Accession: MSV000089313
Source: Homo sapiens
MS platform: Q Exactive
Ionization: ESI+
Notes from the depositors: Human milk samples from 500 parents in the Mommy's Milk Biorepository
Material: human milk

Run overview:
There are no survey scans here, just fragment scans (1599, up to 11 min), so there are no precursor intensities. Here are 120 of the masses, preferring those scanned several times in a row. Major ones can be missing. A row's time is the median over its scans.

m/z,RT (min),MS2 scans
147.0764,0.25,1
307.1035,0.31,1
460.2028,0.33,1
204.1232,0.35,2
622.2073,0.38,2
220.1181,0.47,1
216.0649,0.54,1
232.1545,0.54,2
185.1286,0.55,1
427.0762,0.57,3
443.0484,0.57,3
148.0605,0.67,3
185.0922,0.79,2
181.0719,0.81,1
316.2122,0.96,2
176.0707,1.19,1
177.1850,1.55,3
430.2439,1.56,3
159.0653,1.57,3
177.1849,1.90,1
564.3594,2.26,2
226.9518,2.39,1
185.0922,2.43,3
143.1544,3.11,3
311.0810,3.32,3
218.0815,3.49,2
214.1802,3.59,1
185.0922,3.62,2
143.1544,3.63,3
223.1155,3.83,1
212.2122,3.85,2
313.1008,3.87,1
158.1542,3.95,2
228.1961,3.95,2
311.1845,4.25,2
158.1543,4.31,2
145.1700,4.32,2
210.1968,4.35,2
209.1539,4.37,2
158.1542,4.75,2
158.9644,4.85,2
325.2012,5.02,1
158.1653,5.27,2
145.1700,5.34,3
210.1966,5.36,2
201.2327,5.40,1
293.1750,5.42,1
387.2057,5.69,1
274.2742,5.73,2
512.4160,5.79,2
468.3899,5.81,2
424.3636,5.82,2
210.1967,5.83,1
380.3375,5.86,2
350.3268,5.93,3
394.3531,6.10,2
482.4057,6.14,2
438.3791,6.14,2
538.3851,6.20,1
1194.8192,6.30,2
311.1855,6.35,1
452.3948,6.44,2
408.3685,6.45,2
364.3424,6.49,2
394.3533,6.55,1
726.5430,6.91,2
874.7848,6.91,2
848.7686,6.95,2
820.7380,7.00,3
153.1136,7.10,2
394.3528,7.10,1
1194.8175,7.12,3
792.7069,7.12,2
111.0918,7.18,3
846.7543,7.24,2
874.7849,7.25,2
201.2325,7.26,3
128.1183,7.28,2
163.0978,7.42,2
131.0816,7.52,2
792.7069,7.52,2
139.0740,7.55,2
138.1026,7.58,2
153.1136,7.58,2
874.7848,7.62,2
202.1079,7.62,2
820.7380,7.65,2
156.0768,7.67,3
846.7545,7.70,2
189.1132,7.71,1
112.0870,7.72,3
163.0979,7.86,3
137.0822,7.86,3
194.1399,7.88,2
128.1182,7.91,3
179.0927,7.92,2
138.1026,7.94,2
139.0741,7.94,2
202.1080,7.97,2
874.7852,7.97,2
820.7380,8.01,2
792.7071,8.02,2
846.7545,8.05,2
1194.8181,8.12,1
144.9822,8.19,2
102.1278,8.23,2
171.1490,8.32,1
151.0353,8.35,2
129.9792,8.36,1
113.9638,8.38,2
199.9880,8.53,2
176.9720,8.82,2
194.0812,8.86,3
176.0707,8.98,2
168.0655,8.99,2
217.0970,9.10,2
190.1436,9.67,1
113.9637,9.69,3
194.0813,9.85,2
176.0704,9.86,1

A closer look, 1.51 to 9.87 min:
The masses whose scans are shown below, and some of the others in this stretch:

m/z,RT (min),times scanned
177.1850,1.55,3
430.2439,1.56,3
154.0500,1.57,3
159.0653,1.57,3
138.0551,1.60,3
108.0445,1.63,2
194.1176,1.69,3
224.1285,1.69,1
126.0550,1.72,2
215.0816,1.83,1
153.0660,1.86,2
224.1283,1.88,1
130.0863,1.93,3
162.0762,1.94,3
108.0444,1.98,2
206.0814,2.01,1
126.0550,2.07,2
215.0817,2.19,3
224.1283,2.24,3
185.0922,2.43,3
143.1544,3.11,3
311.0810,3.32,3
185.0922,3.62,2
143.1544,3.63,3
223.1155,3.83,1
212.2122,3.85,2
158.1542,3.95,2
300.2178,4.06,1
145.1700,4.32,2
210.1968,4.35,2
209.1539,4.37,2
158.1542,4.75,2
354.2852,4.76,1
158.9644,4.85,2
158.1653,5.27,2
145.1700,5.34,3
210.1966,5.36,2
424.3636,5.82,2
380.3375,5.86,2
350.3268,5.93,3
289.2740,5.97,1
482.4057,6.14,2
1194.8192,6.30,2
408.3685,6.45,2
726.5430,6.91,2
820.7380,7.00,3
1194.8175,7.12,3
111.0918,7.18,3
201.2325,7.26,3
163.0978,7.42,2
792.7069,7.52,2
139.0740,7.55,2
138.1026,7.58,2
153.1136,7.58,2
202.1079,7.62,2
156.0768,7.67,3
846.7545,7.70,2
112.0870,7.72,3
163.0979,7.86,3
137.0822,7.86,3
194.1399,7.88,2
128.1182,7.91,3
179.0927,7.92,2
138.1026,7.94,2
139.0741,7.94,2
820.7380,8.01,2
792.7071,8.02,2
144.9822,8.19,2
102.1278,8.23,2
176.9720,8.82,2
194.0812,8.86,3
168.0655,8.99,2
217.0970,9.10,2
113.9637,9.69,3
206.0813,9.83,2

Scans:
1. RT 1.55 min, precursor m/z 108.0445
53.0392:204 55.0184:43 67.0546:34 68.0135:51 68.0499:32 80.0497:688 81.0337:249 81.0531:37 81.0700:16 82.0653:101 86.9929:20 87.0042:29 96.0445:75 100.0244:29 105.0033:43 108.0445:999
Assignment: Composition C6H6NO+; not identified further.
Peaks: 108.0445 = precursor | 81.0337 = C5H5O+ (loss of HCN) | 80.0497 = C5H6N+ (loss of CO) | 68.0135 = C3H2NO+ (loss of C3H4) | 55.0184 = C3H3O+ (loss of C3H3N) | 53.0392 = C4H5+ (loss of C2HNO)
Chance of each structure: 0.09 3-amino-4-hydroxycyclohexa-2,5-dien-1-one, NC1=CC(=O)C=CC1O as [M+H-H2O]+ | 0.05 Pyridine-3-carbaldehyde, O=Cc1cccnc1 as [M+H]+ | 0.86 none of these

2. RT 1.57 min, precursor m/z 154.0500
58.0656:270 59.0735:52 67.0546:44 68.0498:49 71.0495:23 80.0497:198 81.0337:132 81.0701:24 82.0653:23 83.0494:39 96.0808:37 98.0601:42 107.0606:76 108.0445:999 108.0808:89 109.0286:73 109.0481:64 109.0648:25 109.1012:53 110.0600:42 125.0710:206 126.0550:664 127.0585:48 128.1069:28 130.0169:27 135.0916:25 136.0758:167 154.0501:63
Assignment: Likely formula C7H7NO3 ([M+H]+, ion C7H8NO3+).
Peaks: 154.0501 = precursor | 126.0550 = C6H8NO2+ (loss of CO) | 110.0600 = C6H8NO+ (loss of CO2) | 109.0286 = C6H5O2+ (loss of CH3NO) | 108.0445 = C6H6NO+ (loss of CH2O2) | 98.0601 = C5H8NO+ (loss of C2O2) | 81.0337 = C5H5O+ (loss of C2H3NO2) | 80.0497 = C5H6N+ (loss of C2H2O3) | 68.0498 = C4H6N+ (loss of C3H2O3) | 67.0546 = C5H7+ (loss of C2HNO3)

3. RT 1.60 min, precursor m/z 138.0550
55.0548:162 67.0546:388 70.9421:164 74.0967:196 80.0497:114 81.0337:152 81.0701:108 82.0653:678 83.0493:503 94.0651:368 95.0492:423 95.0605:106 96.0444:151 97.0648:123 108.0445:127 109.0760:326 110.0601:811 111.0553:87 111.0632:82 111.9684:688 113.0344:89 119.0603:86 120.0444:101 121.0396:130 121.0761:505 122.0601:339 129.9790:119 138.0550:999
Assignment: Composition C7H8NO2+; not identified further.
Peaks: 138.0550 = precursor | 120.0444 = C7H6NO+ (loss of H2O) | 110.0601 = C6H8NO+ (loss of CO) | 108.0445 = C6H6NO+ (loss of CH2O) | 96.0444 = C5H6NO+ (loss of C2H2O) | 95.0492 = C6H7O+ (loss of HNCO) | 94.0651 = C6H8N+ (loss of CO2) | 83.0493 = C5H7O+ (loss of C2HNO) | 82.0653 = C5H8N+ (loss of C2O2) | 81.0337 = C5H5O+ (loss of C2H3NO) | 80.0497 = C5H6N+ (loss of C2H2O2) | 67.0546 = C5H7+ (loss of C2HNO2) | 55.0548 = C4H7+ (loss of C3HNO2)

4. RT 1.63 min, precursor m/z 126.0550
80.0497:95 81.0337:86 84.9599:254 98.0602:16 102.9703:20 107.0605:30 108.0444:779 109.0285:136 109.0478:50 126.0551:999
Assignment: Likely formula C6H7NO2 ([M+H]+, ion C6H8NO2+). Likely class: Phenols.
Peaks: 126.0551 = precursor | 109.0285 = C6H5O2+ (loss of NH3) | 108.0444 = C6H6NO+ (loss of H2O) | 81.0337 = C5H5O+ (loss of CH3NO) | 80.0497 = C5H6N+ (loss of CH2O2)
Chance of each structure for C6H7NO2 [M+H]+: 0.06 4-aminobenzene-1,3-diol, Nc1ccc(O)cc1O | 0.06 4-Aminocatechol, Nc1ccc(O)c(O)c1 | 0.06 3-aminobenzene-1,2-diol, Nc1cccc(O)c1O | 0.05 2-aminobenzene-1,3-diol, Nc1c(O)cccc1O | 0.04 aminohydroquinone, Nc1cc(O)ccc1O | 0.73 none of these

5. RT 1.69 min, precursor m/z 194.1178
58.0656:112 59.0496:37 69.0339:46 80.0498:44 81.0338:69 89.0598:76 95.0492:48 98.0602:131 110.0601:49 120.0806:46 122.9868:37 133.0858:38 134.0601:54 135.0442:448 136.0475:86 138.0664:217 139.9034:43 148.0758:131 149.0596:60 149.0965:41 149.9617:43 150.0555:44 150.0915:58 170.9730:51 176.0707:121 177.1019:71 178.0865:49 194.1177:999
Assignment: Composition C11H16NO2+; not identified further.
Peaks: 194.1177 = precursor | 178.0865 = C10H12NO2+ (loss of CH4) | 150.0915 = C9H12NO+ (loss of C2H4O) | 150.0555 = C8H8NO2+ (loss of C3H8) | 149.0965 = C10H13O+ (loss of CH3NO) | 149.0596 = C9H9O2+ (loss of C2H7N) | 148.0758 = C9H10NO+ (loss of C2H6O) | 135.0442 = C8H7O2+ (loss of C3H9N) | 134.0601 = C8H8NO+ (loss of C3H8O) | 120.0806 = C8H10N+ (loss of C3H6O2) | 110.0601 = C6H8NO+ (loss of C5H8O) | 98.0602 = C5H8NO+ (loss of C6H8O) | 95.0492 = C6H7O+ (loss of C5H9NO) | 81.0338 = C5H5O+ | 80.0498 = C5H6N+ | 69.0339 = C4H5O+ | 59.0496 = C3H7O+ | 58.0656 = C3H8N+
Chance of each structure for C11H15NO2 [M+H]+: 0.17 3,4-Methylenedioxy-N-methylamphetamine (MDMA), CNC(C)Cc1ccc2c(c1)OCO2 | 0.10 1,3-Benzodioxolylbutanamine, CCC(N)Cc1ccc2c(c1)OCO2 | 0.73 none of these

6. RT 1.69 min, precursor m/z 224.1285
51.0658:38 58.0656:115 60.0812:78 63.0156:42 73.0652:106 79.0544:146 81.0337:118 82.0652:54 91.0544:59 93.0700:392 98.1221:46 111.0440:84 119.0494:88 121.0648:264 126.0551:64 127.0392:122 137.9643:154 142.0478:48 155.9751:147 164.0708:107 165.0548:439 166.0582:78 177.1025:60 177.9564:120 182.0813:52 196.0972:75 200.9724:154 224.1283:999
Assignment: Composition C12H18NO3+; not identified further.
Peaks: 224.1283 = precursor | 196.0972 = C10H14NO3+ (loss of C2H4) | 182.0813 = C9H12NO3+ (loss of C3H6) | 165.0548 = C9H9O3+ (loss of C3H9N) | 164.0708 = C9H10NO2+ (loss of C3H8O) | 127.0392 = C6H7O3+ (loss of C6H11N) | 126.0551 = C6H8NO2+ (loss of C6H10O) | 121.0648 = C8H9O+ | 119.0494 = C8H7O+ | 111.0440 = C6H7O2+ | 93.0700 = C7H9+ | 91.0544 = C7H7+ | 82.0652 = C5H8N+ | 81.0337 = C5H5O+ | 79.0544 = C6H7+ | 73.0652 = C4H9O+ | 60.0812 = C3H10N+ | 58.0656 = C3H8N+

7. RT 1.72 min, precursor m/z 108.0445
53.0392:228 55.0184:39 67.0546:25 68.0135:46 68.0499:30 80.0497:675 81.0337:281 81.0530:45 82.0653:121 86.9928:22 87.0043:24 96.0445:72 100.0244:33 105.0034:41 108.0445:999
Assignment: Composition C6H6NO+; not identified further.
Peaks: 108.0445 = precursor | 81.0337 = C5H5O+ (loss of HCN) | 80.0497 = C5H6N+ (loss of CO) | 68.0135 = C3H2NO+ (loss of C3H4) | 55.0184 = C3H3O+ (loss of C3H3N) | 53.0392 = C4H5+ (loss of C2HNO)
Chance of each structure: 0.09 3-amino-4-hydroxycyclohexa-2,5-dien-1-one, NC1=CC(=O)C=CC1O as [M+H-H2O]+ | 0.05 Pyridine-3-carbaldehyde, O=Cc1cccnc1 as [M+H]+ | 0.86 none of these

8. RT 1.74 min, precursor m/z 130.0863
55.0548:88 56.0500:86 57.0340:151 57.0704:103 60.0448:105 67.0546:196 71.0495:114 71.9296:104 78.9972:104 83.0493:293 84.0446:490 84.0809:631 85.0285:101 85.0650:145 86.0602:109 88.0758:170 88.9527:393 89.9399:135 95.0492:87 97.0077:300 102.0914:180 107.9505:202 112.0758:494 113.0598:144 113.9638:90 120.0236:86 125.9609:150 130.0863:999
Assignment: Composition C6H12NO2+; not identified further.
Peaks: 130.0863 = precursor | 113.0598 = C6H9O2+ (loss of NH3) | 112.0758 = C6H10NO+ (loss of H2O) | 102.0914 = C5H12NO+ (loss of CO) | 95.0492 = C6H7O+ (loss of H2O + NH3) | 88.0758 = C4H10NO+ (loss of C2H2O) | 86.0602 = C4H8NO+ (loss of C2H4O) | 85.0650 = C5H9O+ (loss of CH3NO) | 85.0285 = C4H5O2+ (loss of C2H7N) | 84.0809 = C5H10N+ (loss of CH2O2) | 84.0446 = C4H6NO+ (loss of C2H6O) | 83.0493 = C5H7O+ (loss of CH5NO) | 71.0495 = C4H7O+ (loss of C2H5NO) | 67.0546 = C5H7+ (loss of CH5NO2) | 60.0448 = C2H6NO+ (loss of C4H6O) | 57.0704 = C4H9+ (loss of C2H3NO2) | 57.0340 = C3H5O+ (loss of C3H7NO) | 56.0500 = C3H6N+ (loss of C3H6O2) | 55.0548 = C4H7+ (loss of C2H5NO2)
Chance of each structure: 0.07 Afegostat, OCC1CNCC(O)C1O as [M+H-H2O]+ | 0.06 Nipecotic acid, O=C(O)C1CCCNC1 as [M+H]+ | 0.05 Isonipecotic acid, O=C(O)C1CCNCC1 as [M+H]+ | 0.82 none of these

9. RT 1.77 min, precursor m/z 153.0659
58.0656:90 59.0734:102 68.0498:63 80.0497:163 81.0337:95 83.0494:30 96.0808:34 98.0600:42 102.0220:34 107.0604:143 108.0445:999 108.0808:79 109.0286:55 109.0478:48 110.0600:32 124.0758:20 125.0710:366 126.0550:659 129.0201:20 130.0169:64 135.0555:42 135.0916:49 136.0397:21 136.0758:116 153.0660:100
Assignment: Likely formula C7H8N2O2 ([M+H]+, ion C7H9N2O2+).
Peaks: 153.0660 = precursor | 135.0555 = C7H7N2O+ (loss of H2O) | 126.0550 = C6H8NO2+ (loss of HCN) | 125.0710 = C6H9N2O+ (loss of CO) | 109.0286 = C6H5O2+ (loss of CH4N2) | 108.0445 = C6H6NO+ (loss of CH3NO) | 107.0604 = C6H7N2+ (loss of CH2O2) | 98.0600 = C5H8NO+ (loss of C2HNO) | 81.0337 = C5H5O+ (loss of C2H4N2O) | 80.0497 = C5H6N+ (loss of C2H3NO2) | 68.0498 = C4H6N+ (loss of C3H3NO2)

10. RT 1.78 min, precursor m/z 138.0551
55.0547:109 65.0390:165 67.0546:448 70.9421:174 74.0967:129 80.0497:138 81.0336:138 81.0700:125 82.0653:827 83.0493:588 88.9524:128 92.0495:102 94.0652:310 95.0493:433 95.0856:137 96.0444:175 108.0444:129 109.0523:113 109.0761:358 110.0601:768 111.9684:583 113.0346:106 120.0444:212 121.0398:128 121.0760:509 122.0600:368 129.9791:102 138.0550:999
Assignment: Composition C7H8NO2+; not identified further.
Peaks: 138.0550 = precursor | 120.0444 = C7H6NO+ (loss of H2O) | 110.0601 = C6H8NO+ (loss of CO) | 109.0523 = C6H7NO+• | 108.0444 = C6H6NO+ (loss of CH2O) | 96.0444 = C5H6NO+ (loss of C2H2O) | 95.0493 = C6H7O+ (loss of HNCO) | 94.0652 = C6H8N+ (loss of CO2) | 92.0495 = C6H6N+ (loss of CH2O2) | 83.0493 = C5H7O+ (loss of C2HNO) | 82.0653 = C5H8N+ (loss of C2O2) | 81.0336 = C5H5O+ (loss of C2H3NO) | 80.0497 = C5H6N+ (loss of C2H2O2) | 67.0546 = C5H7+ (loss of C2HNO2) | 65.0390 = C5H5+ (loss of C2H3NO2) | 55.0547 = C4H7+ (loss of C3HNO2)

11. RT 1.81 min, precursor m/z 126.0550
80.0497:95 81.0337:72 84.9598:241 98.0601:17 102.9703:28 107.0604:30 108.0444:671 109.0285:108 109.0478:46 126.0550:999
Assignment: Likely formula C6H7NO2 ([M+H]+, ion C6H8NO2+). Likely class: Phenols.
Peaks: 126.0550 = precursor | 109.0285 = C6H5O2+ (loss of NH3) | 108.0444 = C6H6NO+ (loss of H2O) | 81.0337 = C5H5O+ (loss of CH3NO) | 80.0497 = C5H6N+ (loss of CH2O2)
Chance of each structure for C6H7NO2 [M+H]+: 0.06 4-aminobenzene-1,3-diol, Nc1ccc(O)cc1O | 0.06 4-Aminocatechol, Nc1ccc(O)c(O)c1 | 0.06 3-aminobenzene-1,2-diol, Nc1cccc(O)c1O | 0.05 2-aminobenzene-1,3-diol, Nc1c(O)cccc1O | 0.04 aminohydroquinone, Nc1cc(O)ccc1O | 0.73 none of these

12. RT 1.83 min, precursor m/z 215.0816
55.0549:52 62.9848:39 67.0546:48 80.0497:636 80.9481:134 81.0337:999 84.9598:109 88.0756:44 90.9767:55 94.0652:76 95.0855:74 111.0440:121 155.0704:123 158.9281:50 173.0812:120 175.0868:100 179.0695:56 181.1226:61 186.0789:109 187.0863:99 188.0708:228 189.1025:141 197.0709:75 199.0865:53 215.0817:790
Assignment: Composition C12H11N2O2+; not identified further.
Peaks: 215.0817 = precursor | 197.0709 = C12H9N2O+ (loss of H2O) | 188.0708 = C11H10NO2+ (loss of HCN) | 187.0863 = C11H11N2O+ (loss of CO) | 186.0789 = C11H10N2O+• | 111.0440 = C6H7O2+ | 94.0652 = C6H8N+ | 81.0337 = C5H5O+ | 80.0497 = C5H6N+ | 67.0546 = C5H7+ | 55.0549 = C4H7+

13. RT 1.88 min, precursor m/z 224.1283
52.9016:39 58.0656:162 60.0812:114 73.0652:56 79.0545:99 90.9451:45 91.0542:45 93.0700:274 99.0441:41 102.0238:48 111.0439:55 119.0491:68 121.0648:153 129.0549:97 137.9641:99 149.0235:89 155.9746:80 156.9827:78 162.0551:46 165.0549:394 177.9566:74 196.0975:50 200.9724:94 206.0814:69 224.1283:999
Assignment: Composition C12H18NO3+; not identified further.
Peaks: 224.1283 = precursor | 196.0975 = C10H14NO3+ (loss of C2H4) | 165.0549 = C9H9O3+ (loss of C3H9N) | 162.0551 = C9H8NO2+ | 129.0549 = C6H9O3+ (loss of C6H9N) | 121.0648 = C8H9O+ | 119.0491 = C8H7O+ | 111.0439 = C6H7O2+ | 99.0441 = C5H7O2+ | 93.0700 = C7H9+ | 91.0542 = C7H7+ | 79.0545 = C6H7+ | 73.0652 = C4H9O+ | 60.0812 = C3H10N+ | 58.0656 = C3H8N+

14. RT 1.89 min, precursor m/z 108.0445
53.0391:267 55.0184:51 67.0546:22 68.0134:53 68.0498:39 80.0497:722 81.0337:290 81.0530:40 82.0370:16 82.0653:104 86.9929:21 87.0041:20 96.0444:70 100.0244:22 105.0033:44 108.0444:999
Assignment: Composition C6H6NO+; not identified further.
Peaks: 108.0444 = precursor | 81.0337 = C5H5O+ (loss of HCN) | 80.0497 = C5H6N+ (loss of CO) | 68.0134 = C3H2NO+ (loss of C3H4) | 55.0184 = C3H3O+ (loss of C3H3N) | 53.0391 = C4H5+ (loss of C2HNO)
Chance of each structure: 0.09 3-amino-4-hydroxycyclohexa-2,5-dien-1-one, NC1=CC(=O)C=CC1O as [M+H-H2O]+ | 0.05 Pyridine-3-carbaldehyde, O=Cc1cccnc1 as [M+H]+ | 0.86 none of these

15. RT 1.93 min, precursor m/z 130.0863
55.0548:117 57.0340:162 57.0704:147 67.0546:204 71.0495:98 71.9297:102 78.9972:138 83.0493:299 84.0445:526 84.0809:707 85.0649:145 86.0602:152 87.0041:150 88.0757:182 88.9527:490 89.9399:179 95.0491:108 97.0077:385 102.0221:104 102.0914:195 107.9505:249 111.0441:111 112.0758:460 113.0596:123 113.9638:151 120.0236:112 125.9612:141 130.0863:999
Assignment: Composition C6H12NO2+; not identified further.
Peaks: 130.0863 = precursor | 113.0596 = C6H9O2+ (loss of NH3) | 112.0758 = C6H10NO+ (loss of H2O) | 102.0914 = C5H12NO+ (loss of CO) | 95.0491 = C6H7O+ (loss of H2O + NH3) | 88.0757 = C4H10NO+ (loss of C2H2O) | 86.0602 = C4H8NO+ (loss of C2H4O) | 85.0649 = C5H9O+ (loss of CH3NO) | 84.0809 = C5H10N+ (loss of CH2O2) | 84.0445 = C4H6NO+ (loss of C2H6O) | 83.0493 = C5H7O+ (loss of CH5NO) | 71.0495 = C4H7O+ (loss of C2H5NO) | 67.0546 = C5H7+ (loss of CH5NO2) | 57.0704 = C4H9+ (loss of C2H3NO2) | 57.0340 = C3H5O+ (loss of C3H7NO) | 55.0548 = C4H7+ (loss of C2H5NO2)

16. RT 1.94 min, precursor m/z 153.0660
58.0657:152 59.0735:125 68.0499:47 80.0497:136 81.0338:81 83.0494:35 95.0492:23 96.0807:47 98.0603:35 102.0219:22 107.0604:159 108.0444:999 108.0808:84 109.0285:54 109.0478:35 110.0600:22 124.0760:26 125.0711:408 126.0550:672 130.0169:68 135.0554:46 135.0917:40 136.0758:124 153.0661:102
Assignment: Likely formula C7H8N2O2 ([M+H]+, ion C7H9N2O2+).
Peaks: 153.0661 = precursor | 135.0554 = C7H7N2O+ (loss of H2O) | 126.0550 = C6H8NO2+ (loss of HCN) | 125.0711 = C6H9N2O+ (loss of CO) | 109.0285 = C6H5O2+ (loss of CH4N2) | 108.0444 = C6H6NO+ (loss of CH3NO) | 107.0604 = C6H7N2+ (loss of CH2O2) | 81.0338 = C5H5O+ (loss of C2H4N2O) | 80.0497 = C5H6N+ (loss of C2H3NO2) | 68.0499 = C4H6N+ (loss of C3H3NO2)

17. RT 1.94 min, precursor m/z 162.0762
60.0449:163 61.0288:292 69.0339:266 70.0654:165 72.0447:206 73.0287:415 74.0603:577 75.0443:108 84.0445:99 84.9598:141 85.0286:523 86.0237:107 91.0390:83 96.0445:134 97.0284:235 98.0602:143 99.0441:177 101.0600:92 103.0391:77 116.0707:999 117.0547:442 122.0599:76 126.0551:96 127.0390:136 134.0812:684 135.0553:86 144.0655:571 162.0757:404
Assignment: Composition C6H12NO4+; not identified further.
Peaks: 162.0757 = precursor | 144.0655 = C6H10NO3+ (loss of H2O) | 134.0812 = C5H12NO3+ (loss of CO) | 127.0390 = C6H7O3+ (loss of H2O + NH3) | 126.0551 = C6H8NO2+ (loss of 2 H2O) | 117.0547 = C5H9O3+ (loss of CH3NO) | 116.0707 = C5H10NO2+ (loss of CH2O2) | 103.0391 = C4H7O3+ (loss of C2H5NO) | 101.0600 = C5H9O2+ (loss of CH3NO2) | 99.0441 = C5H7O2+ (loss of CH5NO2) | 98.0602 = C5H8NO+ (loss of CH2O2 + H2O) | 97.0284 = C5H5O2+ | 96.0445 = C5H6NO+ | 91.0390 = C3H7O3+ (loss of C3H5NO) | 86.0237 = C3H4NO2+ (loss of C3H8O2) | 85.0286 = C4H5O2+ (loss of C2H7NO2) | 84.0445 = C4H6NO+ (loss of C2H6O3) | 75.0443 = C3H7O2+ (loss of C3H5NO2) | 74.0603 = C3H8NO+ (loss of C3H4O3) | 73.0287 = C3H5O2+ (loss of C3H7NO2) | 72.0447 = C3H6NO+ (loss of C3H6O3) | 70.0654 = C4H8N+ (loss of C2H4O4) | 69.0339 = C4H5O+ (loss of C2H7NO3) | 61.0288 = C2H5O2+ | 60.0449 = C2H6NO+

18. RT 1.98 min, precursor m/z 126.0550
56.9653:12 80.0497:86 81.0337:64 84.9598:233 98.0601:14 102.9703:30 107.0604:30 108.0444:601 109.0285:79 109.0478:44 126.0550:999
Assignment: Likely formula C6H7NO2 ([M+H]+, ion C6H8NO2+). Likely class: Phenols.
Peaks: 126.0550 = precursor | 109.0285 = C6H5O2+ (loss of NH3) | 108.0444 = C6H6NO+ (loss of H2O) | 81.0337 = C5H5O+ (loss of CH3NO) | 80.0497 = C5H6N+ (loss of CH2O2)
Chance of each structure for C6H7NO2 [M+H]+: 0.06 4-aminobenzene-1,3-diol, Nc1ccc(O)cc1O | 0.06 4-Aminocatechol, Nc1ccc(O)c(O)c1 | 0.06 3-aminobenzene-1,2-diol, Nc1cccc(O)c1O | 0.05 2-aminobenzene-1,3-diol, Nc1c(O)cccc1O | 0.04 aminohydroquinone, Nc1cc(O)ccc1O | 0.73 none of these

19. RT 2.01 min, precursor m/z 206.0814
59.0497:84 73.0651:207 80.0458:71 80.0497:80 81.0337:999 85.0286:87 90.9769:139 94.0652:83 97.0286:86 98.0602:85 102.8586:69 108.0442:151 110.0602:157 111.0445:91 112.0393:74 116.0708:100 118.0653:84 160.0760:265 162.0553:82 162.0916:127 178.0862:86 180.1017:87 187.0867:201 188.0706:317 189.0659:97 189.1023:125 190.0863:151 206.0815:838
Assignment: Likely formula C11H11NO3 ([M+H]+, ion C11H12NO3+).
Peaks: 206.0815 = precursor | 188.0706 = C11H10NO2+ (loss of H2O) | 178.0862 = C10H12NO2+ (loss of CO) | 162.0916 = C10H12NO+ (loss of CO2) | 162.0553 = C9H8NO2+ (loss of C2H4O) | 160.0760 = C10H10NO+ (loss of CH2O2) | 118.0653 = C8H8N+ (loss of C3H4O3) | 112.0393 = C5H6NO2+ (loss of C6H6O) | 111.0445 = C6H7O2+ (loss of C5H5NO) | 110.0602 = C6H8NO+ (loss of C5H4O2) | 108.0442 = C6H6NO+ (loss of C5H6O2) | 98.0602 = C5H8NO+ | 97.0286 = C5H5O2+ | 94.0652 = C6H8N+ | 85.0286 = C4H5O2+ | 81.0337 = C5H5O+ | 80.0497 = C5H6N+ | 59.0497 = C3H7O+

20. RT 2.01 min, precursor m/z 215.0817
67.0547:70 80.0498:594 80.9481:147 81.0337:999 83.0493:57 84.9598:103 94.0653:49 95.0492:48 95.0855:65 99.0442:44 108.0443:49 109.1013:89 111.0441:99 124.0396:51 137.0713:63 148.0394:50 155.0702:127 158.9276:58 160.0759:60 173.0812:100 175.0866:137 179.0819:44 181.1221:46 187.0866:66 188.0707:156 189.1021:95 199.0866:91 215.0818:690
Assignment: Composition C12H11N2O2+; not identified further.
Peaks: 215.0818 = precursor | 188.0707 = C11H10NO2+ (loss of HCN) | 187.0866 = C11H11N2O+ (loss of CO) | 160.0759 = C10H10NO+ (loss of C2HNO) | 148.0394 = C8H6NO2+ (loss of C4H5N) | 124.0396 = C6H6NO2+ (loss of C6H5N) | 111.0441 = C6H7O2+ | 108.0443 = C6H6NO+ | 99.0442 = C5H7O2+ | 95.0492 = C6H7O+ | 94.0653 = C6H8N+ | 83.0493 = C5H7O+ | 81.0337 = C5H5O+ | 80.0498 = C5H6N+ | 67.0547 = C5H7+

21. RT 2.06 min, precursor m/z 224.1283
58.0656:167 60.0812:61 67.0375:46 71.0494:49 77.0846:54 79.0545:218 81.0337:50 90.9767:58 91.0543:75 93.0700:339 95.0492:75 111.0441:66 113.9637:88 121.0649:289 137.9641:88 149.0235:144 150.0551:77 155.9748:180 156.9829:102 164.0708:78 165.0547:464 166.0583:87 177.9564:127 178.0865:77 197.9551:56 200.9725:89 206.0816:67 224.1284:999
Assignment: Composition C12H18NO3+; not identified further.
Peaks: 224.1284 = precursor | 178.0865 = C10H12NO2+ (loss of C2H6O) | 165.0547 = C9H9O3+ (loss of C3H9N) | 164.0708 = C9H10NO2+ (loss of C3H8O) | 150.0551 = C8H8NO2+ (loss of C4H10O) | 121.0649 = C8H9O+ | 111.0441 = C6H7O2+ | 95.0492 = C6H7O+ | 93.0700 = C7H9+ | 91.0543 = C7H7+ | 81.0337 = C5H5O+ | 79.0545 = C6H7+ | 71.0494 = C4H7O+ | 60.0812 = C3H10N+ | 58.0656 = C3H8N+

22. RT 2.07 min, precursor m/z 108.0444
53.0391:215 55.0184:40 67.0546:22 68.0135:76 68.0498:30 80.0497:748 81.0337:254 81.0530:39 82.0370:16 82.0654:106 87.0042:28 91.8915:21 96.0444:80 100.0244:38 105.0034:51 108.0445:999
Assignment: Composition C6H6NO+; not identified further.
Peaks: 108.0445 = precursor | 81.0337 = C5H5O+ (loss of HCN) | 80.0497 = C5H6N+ (loss of CO) | 68.0135 = C3H2NO+ (loss of C3H4) | 55.0184 = C3H3O+ (loss of C3H3N) | 53.0391 = C4H5+ (loss of C2HNO)
Chance of each structure: 0.09 3-amino-4-hydroxycyclohexa-2,5-dien-1-one, NC1=CC(=O)C=CC1O as [M+H-H2O]+ | 0.05 Pyridine-3-carbaldehyde, O=Cc1cccnc1 as [M+H]+ | 0.86 none of these

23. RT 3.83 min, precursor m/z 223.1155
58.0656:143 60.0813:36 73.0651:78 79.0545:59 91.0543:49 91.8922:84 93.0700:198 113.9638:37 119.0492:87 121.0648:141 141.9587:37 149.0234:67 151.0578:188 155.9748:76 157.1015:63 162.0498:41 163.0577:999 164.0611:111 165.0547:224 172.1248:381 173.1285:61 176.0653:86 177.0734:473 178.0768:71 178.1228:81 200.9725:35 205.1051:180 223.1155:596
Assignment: Likely formula C13H18OS ([M+H]+, ion C13H19OS+).
Peaks: 223.1155 = precursor | 205.1051 = C13H17S+ (loss of H2O) | 177.0734 = C11H13S+ (loss of C2H6O) | 172.1248 = C13H16+• | 163.0577 = C10H11S+ (loss of C3H8O) | 157.1015 = C12H13+ | 151.0578 = C9H11S+ (loss of C4H8O) | 121.0648 = C8H9O+ | 119.0492 = C8H7O+ | 93.0700 = C7H9+ | 91.0543 = C7H7+ | 79.0545 = C6H7+ | 73.0651 = C4H9O+

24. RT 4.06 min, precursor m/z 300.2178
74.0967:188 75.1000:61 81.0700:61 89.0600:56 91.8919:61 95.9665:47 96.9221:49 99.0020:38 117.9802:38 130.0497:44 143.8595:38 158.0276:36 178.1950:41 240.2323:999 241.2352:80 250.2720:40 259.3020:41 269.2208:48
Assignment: By mass alone: 89.0600 C4H9O2+, 81.0700 C6H9+, 74.0967 C4H12N+. Formula candidates: C16H30NO4+ 0.44.

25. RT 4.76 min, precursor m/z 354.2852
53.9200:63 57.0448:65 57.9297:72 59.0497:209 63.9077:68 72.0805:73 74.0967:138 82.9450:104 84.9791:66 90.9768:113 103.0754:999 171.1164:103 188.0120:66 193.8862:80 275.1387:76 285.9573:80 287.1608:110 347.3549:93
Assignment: Likely formula C17H36O6 ([M+NH4]+, ion C17H40NO6+). This scan alone may not settle the call.
Peaks: 171.1164 = C13H15+ | 103.0754 = C5H11O2+ | 59.0497 = C3H7O+
Chance of each structure for C17H36O6 [M+NH4]+: 0.38 CCCCOCCOCCOCOCCOCCOCCCC | 0.62 none of these

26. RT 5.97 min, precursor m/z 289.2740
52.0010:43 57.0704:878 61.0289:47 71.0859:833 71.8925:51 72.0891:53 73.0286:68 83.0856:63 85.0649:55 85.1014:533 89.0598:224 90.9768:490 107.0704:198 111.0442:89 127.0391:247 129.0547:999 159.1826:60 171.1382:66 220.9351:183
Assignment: Likely formula C17H36O3 ([M+H]+, ion C17H37O3+).
Peaks: 107.0704 = C4H11O3+ | 85.1014 = C6H13+ | 85.0649 = C5H9O+ | 83.0856 = C6H11+ | 73.0286 = C3H5O2+ | 71.0859 = C5H11+ | 61.0289 = C2H5O2+ | 57.0704 = C4H9+
Chance of each structure for C17H36O3 [M+H]+: 0.23 2-(2-tridecoxyethoxy)ethanol, CCCCCCCCCCCCCOCCOCCO | 0.03 2-[2-(11-methyldodecoxy)ethoxy]ethanol, CC(C)CCCCCCCCCCOCCOCCO | 0.74 none of these

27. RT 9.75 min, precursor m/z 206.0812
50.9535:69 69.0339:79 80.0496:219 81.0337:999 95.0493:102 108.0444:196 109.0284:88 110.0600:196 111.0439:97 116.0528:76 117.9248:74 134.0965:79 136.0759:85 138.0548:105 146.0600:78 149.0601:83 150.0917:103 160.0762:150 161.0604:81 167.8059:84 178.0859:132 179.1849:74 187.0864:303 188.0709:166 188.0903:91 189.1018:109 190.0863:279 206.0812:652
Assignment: Likely formula C11H11NO3 ([M+H]+, ion C11H12NO3+).
Peaks: 206.0812 = precursor | 188.0709 = C11H10NO2+ (loss of H2O) | 178.0859 = C10H12NO2+ (loss of CO) | 161.0604 = C10H9O2+ (loss of CH3NO) | 160.0762 = C10H10NO+ (loss of CH2O2) | 150.0917 = C9H12NO+ (loss of C2O2) | 149.0601 = C9H9O2+ (loss of C2H3NO) | 146.0600 = C9H8NO+ (loss of C2H4O2) | 138.0548 = C7H8NO2+ (loss of C4H4O) | 136.0759 = C8H10NO+ (loss of C3H2O2) | 134.0965 = C9H12N+ (loss of C2O3) | 111.0439 = C6H7O2+ (loss of C5H5NO) | 110.0600 = C6H8NO+ (loss of C5H4O2) | 109.0284 = C6H5O2+ (loss of C5H7NO) | 108.0444 = C6H6NO+ (loss of C5H6O2) | 95.0493 = C6H7O+ | 81.0337 = C5H5O+ | 80.0496 = C5H6N+ | 69.0339 = C4H5O+

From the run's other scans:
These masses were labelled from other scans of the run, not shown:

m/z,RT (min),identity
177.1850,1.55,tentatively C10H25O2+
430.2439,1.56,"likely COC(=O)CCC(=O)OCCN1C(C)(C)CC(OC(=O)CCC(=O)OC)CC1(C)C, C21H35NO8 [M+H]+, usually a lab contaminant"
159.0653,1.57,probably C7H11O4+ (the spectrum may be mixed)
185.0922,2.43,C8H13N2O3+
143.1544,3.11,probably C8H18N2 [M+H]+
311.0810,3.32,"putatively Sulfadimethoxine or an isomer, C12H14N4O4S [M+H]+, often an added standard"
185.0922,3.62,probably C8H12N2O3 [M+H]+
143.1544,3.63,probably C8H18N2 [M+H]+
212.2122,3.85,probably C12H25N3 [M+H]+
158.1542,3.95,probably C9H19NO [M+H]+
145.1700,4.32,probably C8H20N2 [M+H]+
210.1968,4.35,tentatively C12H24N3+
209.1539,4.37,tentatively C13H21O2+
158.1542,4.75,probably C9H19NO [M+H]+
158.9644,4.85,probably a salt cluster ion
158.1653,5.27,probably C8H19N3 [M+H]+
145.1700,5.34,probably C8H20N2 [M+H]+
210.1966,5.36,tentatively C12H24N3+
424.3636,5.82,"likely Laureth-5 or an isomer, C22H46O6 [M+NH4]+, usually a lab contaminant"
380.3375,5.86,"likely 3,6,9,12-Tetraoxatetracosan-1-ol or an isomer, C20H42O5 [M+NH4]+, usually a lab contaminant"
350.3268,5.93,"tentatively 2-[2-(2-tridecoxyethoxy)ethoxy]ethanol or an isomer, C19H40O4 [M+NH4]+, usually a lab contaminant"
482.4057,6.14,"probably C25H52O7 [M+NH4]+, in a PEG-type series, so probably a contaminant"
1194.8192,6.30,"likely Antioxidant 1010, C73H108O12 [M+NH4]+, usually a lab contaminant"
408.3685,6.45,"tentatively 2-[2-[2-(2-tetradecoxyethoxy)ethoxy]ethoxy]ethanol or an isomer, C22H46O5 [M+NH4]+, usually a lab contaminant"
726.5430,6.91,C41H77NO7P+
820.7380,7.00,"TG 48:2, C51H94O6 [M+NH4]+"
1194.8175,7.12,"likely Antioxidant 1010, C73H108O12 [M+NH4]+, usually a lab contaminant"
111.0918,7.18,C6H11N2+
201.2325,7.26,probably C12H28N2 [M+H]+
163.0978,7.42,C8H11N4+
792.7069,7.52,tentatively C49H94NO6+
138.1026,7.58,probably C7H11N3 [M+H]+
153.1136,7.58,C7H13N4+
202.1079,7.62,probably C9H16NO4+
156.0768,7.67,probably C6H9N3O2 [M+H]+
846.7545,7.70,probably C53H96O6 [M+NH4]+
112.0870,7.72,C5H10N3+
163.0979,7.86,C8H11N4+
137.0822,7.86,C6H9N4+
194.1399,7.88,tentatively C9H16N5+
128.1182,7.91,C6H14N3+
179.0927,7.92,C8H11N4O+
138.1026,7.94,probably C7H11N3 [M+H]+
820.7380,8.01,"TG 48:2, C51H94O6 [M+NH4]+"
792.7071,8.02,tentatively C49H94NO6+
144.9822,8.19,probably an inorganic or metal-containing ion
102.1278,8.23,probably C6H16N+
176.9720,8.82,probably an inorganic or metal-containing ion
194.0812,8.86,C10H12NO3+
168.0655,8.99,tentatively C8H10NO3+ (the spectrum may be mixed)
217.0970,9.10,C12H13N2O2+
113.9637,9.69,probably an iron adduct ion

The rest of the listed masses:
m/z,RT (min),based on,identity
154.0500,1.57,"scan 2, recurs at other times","probably C7H7NO3 [M+H]+ (perhaps background, or a peak's tail)"
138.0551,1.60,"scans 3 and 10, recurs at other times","C7H8NO2+ (perhaps background, or a peak's tail)"
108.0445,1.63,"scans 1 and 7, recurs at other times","C6H6NO+ (perhaps background, or a peak's tail)"
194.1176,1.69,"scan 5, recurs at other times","C11H16NO2+ (perhaps background, or a peak's tail)"
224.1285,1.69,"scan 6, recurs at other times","C12H18NO3+ (perhaps background, or a peak's tail)"
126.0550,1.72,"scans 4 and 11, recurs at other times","probably C6H7NO2 [M+H]+ (perhaps background, or a peak's tail)"
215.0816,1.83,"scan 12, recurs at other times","C12H11N2O2+ (perhaps background, or a peak's tail)"
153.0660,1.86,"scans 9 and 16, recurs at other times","probably C7H8N2O2 [M+H]+ (perhaps background, or a peak's tail)"
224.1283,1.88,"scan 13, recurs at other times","C12H18NO3+ (perhaps background, or a peak's tail)"
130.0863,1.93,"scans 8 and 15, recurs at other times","C6H12NO2+ (perhaps background, or a peak's tail)"
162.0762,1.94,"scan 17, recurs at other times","C6H12NO4+ (perhaps background, or a peak's tail)"
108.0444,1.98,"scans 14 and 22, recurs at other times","C6H6NO+ (perhaps background, or a peak's tail)"
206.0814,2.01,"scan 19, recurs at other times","probably C11H11NO3 [M+H]+ (perhaps background, or a peak's tail)"
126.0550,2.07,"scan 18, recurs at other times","probably C6H7NO2 [M+H]+ (perhaps background, or a peak's tail)"
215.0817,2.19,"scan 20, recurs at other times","C12H11N2O2+ (perhaps background, or a peak's tail)"
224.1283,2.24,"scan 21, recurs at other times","C12H18NO3+ (perhaps background, or a peak's tail)"
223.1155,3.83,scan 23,probably C13H18OS [M+H]+
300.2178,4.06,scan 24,unassigned
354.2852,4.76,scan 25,probably C17H36O6 [M+NH4]+
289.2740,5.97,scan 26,probably C17H36O3 [M+H]+
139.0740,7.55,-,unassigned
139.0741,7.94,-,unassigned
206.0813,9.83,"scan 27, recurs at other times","probably C11H11NO3 [M+H]+ (perhaps background, or a peak's tail)"